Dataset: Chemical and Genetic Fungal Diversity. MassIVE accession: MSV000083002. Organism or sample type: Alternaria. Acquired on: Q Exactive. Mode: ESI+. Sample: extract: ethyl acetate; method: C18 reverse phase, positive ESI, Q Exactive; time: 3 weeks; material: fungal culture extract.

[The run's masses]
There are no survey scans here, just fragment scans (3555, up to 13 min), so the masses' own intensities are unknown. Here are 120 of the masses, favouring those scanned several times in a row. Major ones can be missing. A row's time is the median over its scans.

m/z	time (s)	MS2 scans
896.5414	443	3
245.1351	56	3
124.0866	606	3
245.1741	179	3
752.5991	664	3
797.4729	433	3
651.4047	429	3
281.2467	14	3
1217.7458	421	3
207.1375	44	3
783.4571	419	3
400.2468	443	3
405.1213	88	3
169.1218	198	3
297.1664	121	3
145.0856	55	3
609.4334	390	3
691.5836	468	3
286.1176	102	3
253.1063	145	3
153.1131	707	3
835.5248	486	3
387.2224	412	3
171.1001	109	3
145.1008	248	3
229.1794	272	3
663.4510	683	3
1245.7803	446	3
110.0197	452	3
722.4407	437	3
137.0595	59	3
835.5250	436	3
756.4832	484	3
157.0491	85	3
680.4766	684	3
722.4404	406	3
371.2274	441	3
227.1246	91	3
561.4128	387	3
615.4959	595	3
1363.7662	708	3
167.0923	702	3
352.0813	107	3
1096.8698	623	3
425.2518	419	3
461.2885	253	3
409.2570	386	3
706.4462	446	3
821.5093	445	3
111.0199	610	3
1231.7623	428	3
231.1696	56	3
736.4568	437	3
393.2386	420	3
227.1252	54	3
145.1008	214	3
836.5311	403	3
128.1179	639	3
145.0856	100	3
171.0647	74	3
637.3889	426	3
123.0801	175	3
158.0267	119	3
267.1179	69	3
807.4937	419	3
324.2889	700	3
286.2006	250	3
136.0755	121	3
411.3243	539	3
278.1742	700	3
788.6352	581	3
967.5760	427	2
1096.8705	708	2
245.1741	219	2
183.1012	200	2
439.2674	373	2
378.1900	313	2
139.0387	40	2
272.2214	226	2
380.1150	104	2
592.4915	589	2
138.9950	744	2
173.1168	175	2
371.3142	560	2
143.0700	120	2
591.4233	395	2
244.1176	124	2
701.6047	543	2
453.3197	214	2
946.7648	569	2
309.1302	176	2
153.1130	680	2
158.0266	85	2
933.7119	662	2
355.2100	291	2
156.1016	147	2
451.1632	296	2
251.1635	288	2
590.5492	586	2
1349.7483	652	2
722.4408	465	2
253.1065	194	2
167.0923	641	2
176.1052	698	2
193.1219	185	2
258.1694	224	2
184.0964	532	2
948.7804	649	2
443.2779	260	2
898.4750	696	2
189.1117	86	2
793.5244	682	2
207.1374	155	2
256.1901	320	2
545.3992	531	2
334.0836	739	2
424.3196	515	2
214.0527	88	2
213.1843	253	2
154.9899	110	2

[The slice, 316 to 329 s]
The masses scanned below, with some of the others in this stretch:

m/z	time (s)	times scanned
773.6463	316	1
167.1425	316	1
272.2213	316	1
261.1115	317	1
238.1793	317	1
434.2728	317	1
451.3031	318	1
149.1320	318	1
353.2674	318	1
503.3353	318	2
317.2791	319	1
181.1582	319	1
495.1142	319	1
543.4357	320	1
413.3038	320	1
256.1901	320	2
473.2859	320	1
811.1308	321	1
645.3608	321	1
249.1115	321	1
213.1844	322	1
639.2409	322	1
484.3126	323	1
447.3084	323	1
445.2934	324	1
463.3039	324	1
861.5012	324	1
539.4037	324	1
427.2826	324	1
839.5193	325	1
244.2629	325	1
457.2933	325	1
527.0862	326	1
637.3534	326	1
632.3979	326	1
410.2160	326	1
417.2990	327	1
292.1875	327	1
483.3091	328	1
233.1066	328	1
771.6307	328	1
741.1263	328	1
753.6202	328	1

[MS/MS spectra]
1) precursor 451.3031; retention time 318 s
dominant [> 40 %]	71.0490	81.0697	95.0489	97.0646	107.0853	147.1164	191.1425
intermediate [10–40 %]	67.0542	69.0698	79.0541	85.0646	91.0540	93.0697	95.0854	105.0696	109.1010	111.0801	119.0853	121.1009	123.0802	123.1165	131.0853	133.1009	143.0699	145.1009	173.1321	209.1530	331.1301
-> Likely formula C26H42O6 ([M+H]+, ion C26H43O6+). This ion alone may not settle the call.
Assigned peaks: 209.1530 = C13H21O2+; 191.1425 = C13H19O+; 173.1321 = C13H17+; 147.1164 = C11H15+; 145.1009 = C11H13+; 143.0699 = C7H11O3+; 133.1009 = C10H13+; 131.0853 = C10H11+; 123.1165 = C9H15+; 123.0802 = C8H11O+; 119.0853 = C9H11+; 111.0801 = C7H11O+; 109.1010 = C8H13+; 107.0853 = C8H11+; 105.0696 = C8H9+; 97.0646 = C6H9O+; 95.0854 = C7H11+; 95.0489 = C6H7O+; 93.0697 = C7H9+; 91.0540 = C7H7+; 85.0646 = C5H9O+; 81.0697 = C6H9+; 79.0541 = C6H7+; 71.0490 = C4H7O+; 69.0698 = C5H9+; 67.0542 = C5H7+

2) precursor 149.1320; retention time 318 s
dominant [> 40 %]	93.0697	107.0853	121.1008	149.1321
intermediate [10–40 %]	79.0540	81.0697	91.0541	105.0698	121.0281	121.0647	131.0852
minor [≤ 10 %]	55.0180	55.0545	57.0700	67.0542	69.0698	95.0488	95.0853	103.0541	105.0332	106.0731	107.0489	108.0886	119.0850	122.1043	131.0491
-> The ion is C11H17+.
Assigned peaks: 149.1321 = C11H17+ (precursor); 107.0853 = C8H11+; 105.0698 = C8H9+; 95.0853 = C7H11+; 93.0697 = C7H9+; 91.0541 = C7H7+; 81.0697 = C6H9+; 79.0540 = C6H7+; 69.0698 = C5H9+; 67.0542 = C5H7+; 57.0700 = C4H9+; 55.0545 = C4H7+

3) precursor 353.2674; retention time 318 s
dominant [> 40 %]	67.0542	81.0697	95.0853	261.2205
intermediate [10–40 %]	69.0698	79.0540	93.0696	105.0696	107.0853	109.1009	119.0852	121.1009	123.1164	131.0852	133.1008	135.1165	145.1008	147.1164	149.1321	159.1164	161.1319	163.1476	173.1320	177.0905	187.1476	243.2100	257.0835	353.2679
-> The ion is C21H37O4+. Likely class: Fatty Acyls.
Assigned peaks: 353.2679 = C21H37O4+ (precursor); 261.2205 = C18H29O+; 243.2100 = C18H27+; 187.1476 = C14H19+; 177.0905 = C11H13O2+; 173.1320 = C13H17+; 163.1476 = C12H19+; 161.1319 = C12H17+; 159.1164 = C12H15+; 149.1321 = C11H17+; 147.1164 = C11H15+; 145.1008 = C11H13+; 135.1165 = C10H15+; 133.1008 = C10H13+; 131.0852 = C10H11+; 123.1164 = C9H15+; 119.0852 = C9H11+; 109.1009 = C8H13+; 107.0853 = C8H11+; 105.0696 = C8H9+; 95.0853 = C7H11+; 93.0696 = C7H9+; 81.0697 = C6H9+; 79.0540 = C6H7+; 69.0698 = C5H9+; 67.0542 = C5H7+

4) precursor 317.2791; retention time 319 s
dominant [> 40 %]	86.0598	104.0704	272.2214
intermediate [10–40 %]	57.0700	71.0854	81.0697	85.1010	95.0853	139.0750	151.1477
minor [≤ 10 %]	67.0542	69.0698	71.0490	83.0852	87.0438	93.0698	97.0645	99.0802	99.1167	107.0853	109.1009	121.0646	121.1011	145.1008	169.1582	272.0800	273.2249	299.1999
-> The ion is C17H37N2O3+. Likely class: Carboxylic acids and derivatives.
Assigned peaks: 272.2214 = C15H30NO3+; 169.1582 = C11H21O+; 151.1477 = C11H19+; 145.1008 = C11H13+; 139.0750 = C8H11O2+; 121.0646 = C8H9O+; 109.1009 = C8H13+; 104.0704 = C4H10NO2+; 99.0802 = C6H11O+; 97.0645 = C6H9O+; 95.0853 = C7H11+; 93.0698 = C7H9+; 87.0438 = C4H7O2+; 86.0598 = C4H8NO+; 85.1010 = C6H13+; 81.0697 = C6H9+; 71.0854 = C5H11+; 71.0490 = C4H7O+; 69.0698 = C5H9+; 57.0700 = C4H9+

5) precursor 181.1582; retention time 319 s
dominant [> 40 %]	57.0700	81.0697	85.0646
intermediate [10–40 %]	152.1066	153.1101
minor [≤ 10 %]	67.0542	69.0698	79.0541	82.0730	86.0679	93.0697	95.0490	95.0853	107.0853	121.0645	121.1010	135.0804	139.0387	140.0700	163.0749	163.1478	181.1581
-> The ion is C12H21O+.
Assigned peaks: 181.1581 = C12H21O+ (precursor); 107.0853 = C8H11+; 95.0853 = C7H11+; 95.0490 = C6H7O+; 93.0697 = C7H9+; 85.0646 = C5H9O+; 81.0697 = C6H9+; 79.0541 = C6H7+; 57.0700 = C4H9+

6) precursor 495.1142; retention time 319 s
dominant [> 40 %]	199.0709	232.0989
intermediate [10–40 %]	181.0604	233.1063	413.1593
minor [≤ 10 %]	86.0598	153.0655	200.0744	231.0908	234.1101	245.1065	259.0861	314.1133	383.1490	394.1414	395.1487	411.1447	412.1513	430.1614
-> Likely formula C24H22N4O4S2 ([M+H]+, ion C24H23N4O4S2+). Likely class: Indoles and derivatives.
Possible structures for C24H22N4O4S2 [M+H]+ (probability): 43% bionectin B, CC(O)C12SSC3(C(=O)N1C)C(O)C1(c4c[nH]c5ccccc45)c4ccccc4NC1N3C2=O; 57% other
Assigned peaks: 413.1593 = C24H21N4O3+; 395.1487 = C24H19N4O2+; 314.1133 = C16H16N3O4+; 199.0709 = C8H11N2O4+; 181.0604 = C8H9N2O3+

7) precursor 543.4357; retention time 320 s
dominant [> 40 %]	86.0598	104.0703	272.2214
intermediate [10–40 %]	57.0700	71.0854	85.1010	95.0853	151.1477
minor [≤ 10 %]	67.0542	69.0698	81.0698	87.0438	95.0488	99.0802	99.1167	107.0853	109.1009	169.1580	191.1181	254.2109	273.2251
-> The ion is C30H59N2O6+. Likely class: Carboxylic acids and derivatives.
Assigned peaks: 272.2214 = C15H30NO3+; 151.1477 = C11H19+; 109.1009 = C8H13+; 107.0853 = C8H11+; 104.0703 = C4H10NO2+; 95.0853 = C7H11+; 95.0488 = C6H7O+; 87.0438 = C4H7O2+; 86.0598 = C4H8NO+; 85.1010 = C6H13+; 81.0698 = C6H9+; 71.0854 = C5H11+; 57.0700 = C4H9+

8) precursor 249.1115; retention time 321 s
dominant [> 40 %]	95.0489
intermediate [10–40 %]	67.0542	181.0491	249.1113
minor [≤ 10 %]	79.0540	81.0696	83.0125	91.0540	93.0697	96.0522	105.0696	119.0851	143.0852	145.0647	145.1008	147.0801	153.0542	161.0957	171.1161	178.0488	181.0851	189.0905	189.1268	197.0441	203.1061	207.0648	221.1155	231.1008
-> The ion is C14H17O4+.
Assigned peaks: 249.1113 = C14H17O4+ (precursor); 231.1008 = C14H15O3+; 207.0648 = C11H11O4+; 181.0851 = C10H13O3+; 181.0491 = C9H9O4+; 105.0696 = C8H9+; 95.0489 = C6H7O+; 67.0542 = C5H7+

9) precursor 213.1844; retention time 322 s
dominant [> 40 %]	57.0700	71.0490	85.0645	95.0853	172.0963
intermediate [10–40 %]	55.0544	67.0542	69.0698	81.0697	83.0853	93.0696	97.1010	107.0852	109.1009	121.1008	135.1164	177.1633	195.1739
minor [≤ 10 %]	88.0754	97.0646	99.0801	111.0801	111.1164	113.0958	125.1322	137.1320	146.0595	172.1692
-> Likely formula C13H24O2 ([M+H]+, ion C13H25O2+).
Possible structures for C13H24O2 [M+H]+ (probability): 7% CCCCC(=O)CCCCCCC(C)=O (in silico); 93% other
Assigned peaks: 195.1739 = C13H23O+; 177.1633 = C13H21+; 137.1320 = C10H17+; 135.1164 = C10H15+; 125.1322 = C9H17+; 113.0958 = C7H13O+; 111.1164 = C8H15+; 111.0801 = C7H11O+; 109.1009 = C8H13+; 107.0852 = C8H11+; 99.0801 = C6H11O+; 97.1010 = C7H13+; 97.0646 = C6H9O+; 95.0853 = C7H11+; 93.0696 = C7H9+; 85.0645 = C5H9O+; 83.0853 = C6H11+; 81.0697 = C6H9+; 71.0490 = C4H7O+; 69.0698 = C5H9+; 67.0542 = C5H7+; 57.0700 = C4H9+; 55.0544 = C4H7+

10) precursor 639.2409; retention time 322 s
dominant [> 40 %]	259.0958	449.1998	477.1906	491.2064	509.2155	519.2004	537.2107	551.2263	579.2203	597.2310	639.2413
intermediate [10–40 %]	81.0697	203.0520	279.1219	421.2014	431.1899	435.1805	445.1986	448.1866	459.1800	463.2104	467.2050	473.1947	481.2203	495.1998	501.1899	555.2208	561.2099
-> [M+H]+ of C34H38O12; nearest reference CC(=O)OC1(C)C(=O)C2=COC3(C=C2C(=C2C(=O)C(C)(OC(C)=O)C(=O)C4=COC5(CCCC(C)O5)CC42)C1=O)CCCC(C)O3, or a close isomer.
Assigned peaks: 639.2413 = C34H39O12+ (precursor); 597.2310 = C32H37O11+; 579.2203 = C32H35O10+; 561.2099 = C32H33O9+; 555.2208 = C30H35O10+; 551.2263 = C31H35O9+; 537.2107 = C30H33O9+; 519.2004 = C30H31O8+; 509.2155 = C29H33O8+; 501.1899 = C30H29O7+; 495.1998 = C28H31O8+; 491.2064 = C29H31O7+; 477.1906 = C28H29O7+; 473.1947 = C29H29O6+; 467.2050 = C27H31O7+; 463.2104 = C28H31O6+; 448.1866 = C27H28O6+•; 431.1899 = C20H31O10+; 259.0958 = C15H15O4+; 81.0697 = C6H9+

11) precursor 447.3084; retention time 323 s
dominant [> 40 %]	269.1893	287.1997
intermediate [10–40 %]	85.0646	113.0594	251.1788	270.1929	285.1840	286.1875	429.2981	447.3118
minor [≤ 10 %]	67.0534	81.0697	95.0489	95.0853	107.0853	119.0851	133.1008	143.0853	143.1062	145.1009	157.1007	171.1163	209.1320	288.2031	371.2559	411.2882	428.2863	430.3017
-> The ion is C27H43O5+. Likely class: Steroids and steroid derivatives.
Assigned peaks: 447.3118 = C27H43O5+ (precursor); 429.2981 = C27H41O4+; 411.2882 = C27H39O3+; 371.2559 = C24H35O3+; 287.1997 = C19H27O2+; 285.1840 = C19H25O2+; 269.1893 = C19H25O+; 209.1320 = C16H17+; 171.1163 = C13H15+; 157.1007 = C12H13+; 145.1009 = C11H13+; 143.1062 = C8H15O2+; 143.0853 = C11H11+; 133.1008 = C10H13+; 119.0851 = C9H11+; 113.0594 = C6H9O2+; 107.0853 = C8H11+; 95.0853 = C7H11+; 95.0489 = C6H7O+; 85.0646 = C5H9O+; 81.0697 = C6H9+; 67.0534 = C5H7+

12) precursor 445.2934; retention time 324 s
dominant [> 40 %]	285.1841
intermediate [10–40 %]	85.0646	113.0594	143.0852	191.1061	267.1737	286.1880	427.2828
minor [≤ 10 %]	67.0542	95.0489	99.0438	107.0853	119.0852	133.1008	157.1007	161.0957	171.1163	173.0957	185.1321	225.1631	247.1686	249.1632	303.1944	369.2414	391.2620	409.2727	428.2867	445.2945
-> The ion is C27H41O5+. Likely class: Steroids and steroid derivatives.
Assigned peaks: 445.2945 = C27H41O5+ (precursor); 427.2828 = C27H39O4+; 409.2727 = C27H37O3+; 391.2620 = C27H35O2+; 369.2414 = C24H33O3+; 303.1944 = C19H27O3+; 285.1841 = C19H25O2+; 267.1737 = C19H23O+; 247.1686 = C16H23O2+; 225.1631 = C17H21+; 191.1061 = C12H15O2+; 185.1321 = C14H17+; 173.0957 = C12H13O+; 171.1163 = C13H15+; 161.0957 = C11H13O+; 143.0852 = C11H11+; 133.1008 = C10H13+; 113.0594 = C6H9O2+; 107.0853 = C8H11+; 99.0438 = C5H7O2+; 95.0489 = C6H7O+; 85.0646 = C5H9O+

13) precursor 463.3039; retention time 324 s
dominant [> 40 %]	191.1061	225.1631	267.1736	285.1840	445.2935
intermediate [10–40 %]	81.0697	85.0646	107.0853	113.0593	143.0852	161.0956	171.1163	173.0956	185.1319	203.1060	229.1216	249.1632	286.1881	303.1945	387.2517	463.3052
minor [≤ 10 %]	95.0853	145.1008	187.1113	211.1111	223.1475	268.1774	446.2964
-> The ion is C27H43O6+. Likely class: Steroids and steroid derivatives.
Assigned peaks: 463.3052 = C27H43O6+ (precursor); 445.2935 = C27H41O5+; 387.2517 = C24H35O4+; 303.1945 = C19H27O3+; 285.1840 = C19H25O2+; 249.1632 = C19H21+; 229.1216 = C15H17O2+; 225.1631 = C17H21+; 223.1475 = C17H19+; 211.1111 = C15H15O+; 203.1060 = C13H15O2+; 191.1061 = C12H15O2+; 187.1113 = C13H15O+; 185.1319 = C14H17+; 173.0956 = C12H13O+; 171.1163 = C13H15+; 161.0956 = C11H13O+; 145.1008 = C11H13+; 143.0852 = C11H11+; 113.0593 = C6H9O2+; 107.0853 = C8H11+; 95.0853 = C7H11+; 85.0646 = C5H9O+; 81.0697 = C6H9+

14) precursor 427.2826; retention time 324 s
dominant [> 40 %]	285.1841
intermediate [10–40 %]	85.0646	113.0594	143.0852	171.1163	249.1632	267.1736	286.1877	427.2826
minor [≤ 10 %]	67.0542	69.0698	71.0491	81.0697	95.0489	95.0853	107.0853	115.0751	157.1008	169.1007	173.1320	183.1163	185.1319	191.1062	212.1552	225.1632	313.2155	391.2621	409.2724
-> The ion is C27H39O4+.
Assigned peaks: 427.2826 = C27H39O4+ (precursor); 409.2724 = C27H37O3+; 391.2621 = C27H35O2+; 313.2155 = C21H29O2+; 285.1841 = C19H25O2+; 267.1736 = C19H23O+; 249.1632 = C19H21+; 225.1632 = C17H21+; 191.1062 = C12H15O2+; 185.1319 = C14H17+; 171.1163 = C13H15+; 169.1007 = C13H13+; 157.1008 = C12H13+; 143.0852 = C11H11+; 115.0751 = C6H11O2+; 113.0594 = C6H9O2+; 107.0853 = C8H11+; 95.0853 = C7H11+; 95.0489 = C6H7O+; 85.0646 = C5H9O+; 81.0697 = C6H9+; 71.0491 = C4H7O+; 69.0698 = C5H9+; 67.0542 = C5H7+

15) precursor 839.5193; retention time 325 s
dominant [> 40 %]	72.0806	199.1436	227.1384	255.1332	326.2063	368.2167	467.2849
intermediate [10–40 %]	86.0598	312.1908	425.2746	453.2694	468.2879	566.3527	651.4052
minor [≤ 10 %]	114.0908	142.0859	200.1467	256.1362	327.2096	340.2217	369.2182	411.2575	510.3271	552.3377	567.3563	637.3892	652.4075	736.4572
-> Fragments with one fitting formula: 142.0859 C7H12NO2+, 114.0908 C6H12NO+, 86.0598 C4H8NO+, 72.0806 C4H10N+. No confident formula. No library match.

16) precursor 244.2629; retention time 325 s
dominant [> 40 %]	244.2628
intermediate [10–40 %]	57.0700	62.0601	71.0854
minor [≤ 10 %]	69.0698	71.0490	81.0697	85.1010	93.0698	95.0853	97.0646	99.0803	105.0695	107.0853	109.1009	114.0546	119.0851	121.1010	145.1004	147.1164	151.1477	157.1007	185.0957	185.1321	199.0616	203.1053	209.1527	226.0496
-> Likely formula C15H33NO ([M+H]+, ion C15H34NO+).
Possible structures for C15H33NO [M+H]+ (probability): 14% 2-(tridecan-2-ylamino)ethanol, CCCCCCCCCCCC(C)NCCO; 86% other
Assigned peaks: 244.2628 = C15H34NO+ (precursor); 109.1009 = C8H13+; 99.0803 = C6H11O+; 95.0853 = C7H11+; 85.1010 = C6H13+; 81.0697 = C6H9+; 71.0854 = C5H11+; 71.0490 = C4H7O+; 69.0698 = C5H9+; 62.0601 = C2H8NO+; 57.0700 = C4H9+

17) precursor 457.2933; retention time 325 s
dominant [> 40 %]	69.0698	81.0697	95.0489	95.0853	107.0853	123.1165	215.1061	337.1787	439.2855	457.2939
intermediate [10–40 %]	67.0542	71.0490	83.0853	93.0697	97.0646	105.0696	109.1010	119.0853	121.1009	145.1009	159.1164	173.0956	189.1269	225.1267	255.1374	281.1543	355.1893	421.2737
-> Tentative composition C28H41O5+.
Assigned peaks: 457.2939 = C28H41O5+ (precursor); 421.2737 = C28H37O3+; 355.1893 = C22H27O4+; 255.1374 = C17H19O2+; 225.1267 = C16H17O+; 215.1061 = C14H15O2+; 189.1269 = C13H17O+; 173.0956 = C12H13O+; 159.1164 = C12H15+; 145.1009 = C11H13+; 123.1165 = C9H15+; 119.0853 = C9H11+; 109.1010 = C8H13+; 107.0853 = C8H11+; 105.0696 = C8H9+; 97.0646 = C6H9O+; 95.0853 = C7H11+; 95.0489 = C6H7O+; 93.0697 = C7H9+; 83.0853 = C6H11+; 81.0697 = C6H9+; 71.0490 = C4H7O+; 69.0698 = C5H9+; 67.0542 = C5H7+

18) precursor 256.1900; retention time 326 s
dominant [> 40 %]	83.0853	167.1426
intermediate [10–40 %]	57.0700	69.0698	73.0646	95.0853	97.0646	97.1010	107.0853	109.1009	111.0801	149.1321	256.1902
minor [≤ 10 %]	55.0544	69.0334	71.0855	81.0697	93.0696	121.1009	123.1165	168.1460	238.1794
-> The ion is C14H26NO3+.
Assigned peaks: 256.1902 = C14H26NO3+ (precursor); 238.1794 = C14H24NO2+; 167.1426 = C11H19O+; 149.1321 = C11H17+; 123.1165 = C9H15+; 111.0801 = C7H11O+; 109.1009 = C8H13+; 107.0853 = C8H11+; 97.1010 = C7H13+; 97.0646 = C6H9O+; 95.0853 = C7H11+; 83.0853 = C6H11+; 81.0697 = C6H9+; 73.0646 = C4H9O+; 69.0698 = C5H9+; 57.0700 = C4H9+; 55.0544 = C4H7+

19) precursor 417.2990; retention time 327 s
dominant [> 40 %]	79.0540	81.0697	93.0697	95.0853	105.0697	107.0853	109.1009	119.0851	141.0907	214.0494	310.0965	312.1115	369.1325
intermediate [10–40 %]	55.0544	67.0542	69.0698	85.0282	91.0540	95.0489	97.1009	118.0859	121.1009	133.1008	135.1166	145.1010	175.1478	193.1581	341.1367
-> Fragments with one fitting formula: 145.1010 C11H13+, 141.0907 C8H13O2+, 135.1166 C10H15+, 133.1008 C10H13+, 119.0851 C9H11+, 118.0859 C5H12NO2+, 109.1009 C8H13+, 107.0853 C8H11+, 105.0697 C8H9+, 97.1009 C7H13+, 95.0853 C7H11+, 95.0489 C6H7O+, 93.0697 C7H9+, 91.0540 C7H7+, 85.0282 C4H5O2+, 81.0697 C6H9+, 79.0540 C6H7+, 69.0698 C5H9+, 67.0542 C5H7+, 55.0544 C4H7+. Commonly read as 91.0540 (benzyl or tropylium), though other structures fit. No confident formula. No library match.

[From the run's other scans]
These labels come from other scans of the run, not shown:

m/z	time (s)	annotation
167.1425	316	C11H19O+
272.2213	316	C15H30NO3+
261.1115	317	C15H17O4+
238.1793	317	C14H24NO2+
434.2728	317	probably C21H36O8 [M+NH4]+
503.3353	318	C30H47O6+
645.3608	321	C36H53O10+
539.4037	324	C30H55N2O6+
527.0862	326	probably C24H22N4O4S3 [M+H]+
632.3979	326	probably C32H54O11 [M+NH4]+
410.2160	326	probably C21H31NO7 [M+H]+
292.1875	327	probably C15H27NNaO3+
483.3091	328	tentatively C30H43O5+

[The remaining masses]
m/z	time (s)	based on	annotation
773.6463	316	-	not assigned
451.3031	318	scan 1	probably C26H42O6 [M+H]+
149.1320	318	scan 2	C11H17+
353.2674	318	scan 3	C21H37O4+
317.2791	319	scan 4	C17H37N2O3+
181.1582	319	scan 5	C12H21O+
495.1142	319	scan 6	probably C24H22N4O4S2 [M+H]+
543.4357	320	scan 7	C30H59N2O6+
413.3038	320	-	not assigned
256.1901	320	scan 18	C14H26NO3+
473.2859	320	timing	probably [M+Na]+ of the molecule that gives 451.3031 (C26H42O6)
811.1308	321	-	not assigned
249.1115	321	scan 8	C14H17O4+
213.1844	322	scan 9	probably C13H24O2 [M+H]+
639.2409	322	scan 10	tentatively CC(=O)OC1(C)C(=O)C2=COC3(C=C2C(=C2C(=O)C(C)(OC(C)=O)C(=O)C4=COC5(CCCC(C)O5)CC42)C1=O)CCCC(C)O3 or an isomer, C34H38O12 [M+H]+
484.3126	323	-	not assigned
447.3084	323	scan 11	C27H43O5+
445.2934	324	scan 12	C27H41O5+
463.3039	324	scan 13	C27H43O6+
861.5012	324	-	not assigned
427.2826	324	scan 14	C27H39O4+
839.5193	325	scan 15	not assigned
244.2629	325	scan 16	probably C15H33NO [M+H]+
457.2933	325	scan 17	tentatively C28H41O5+
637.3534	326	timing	probably [M+Na]+ of the molecule that gives 632.3979 (C32H54O11)
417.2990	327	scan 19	not assigned
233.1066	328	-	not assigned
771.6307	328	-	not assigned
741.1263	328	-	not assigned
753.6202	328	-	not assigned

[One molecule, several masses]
- At 318 s, 2 masses probably come from one molecule, C26H42O6: 451.3031 [M+H]+ and 473.2859 [M+Na]+.
- At 326 s, 2 masses probably come from one molecule, C32H54O11: 632.3979 [M+NH4]+ and 637.3534 [M+Na]+.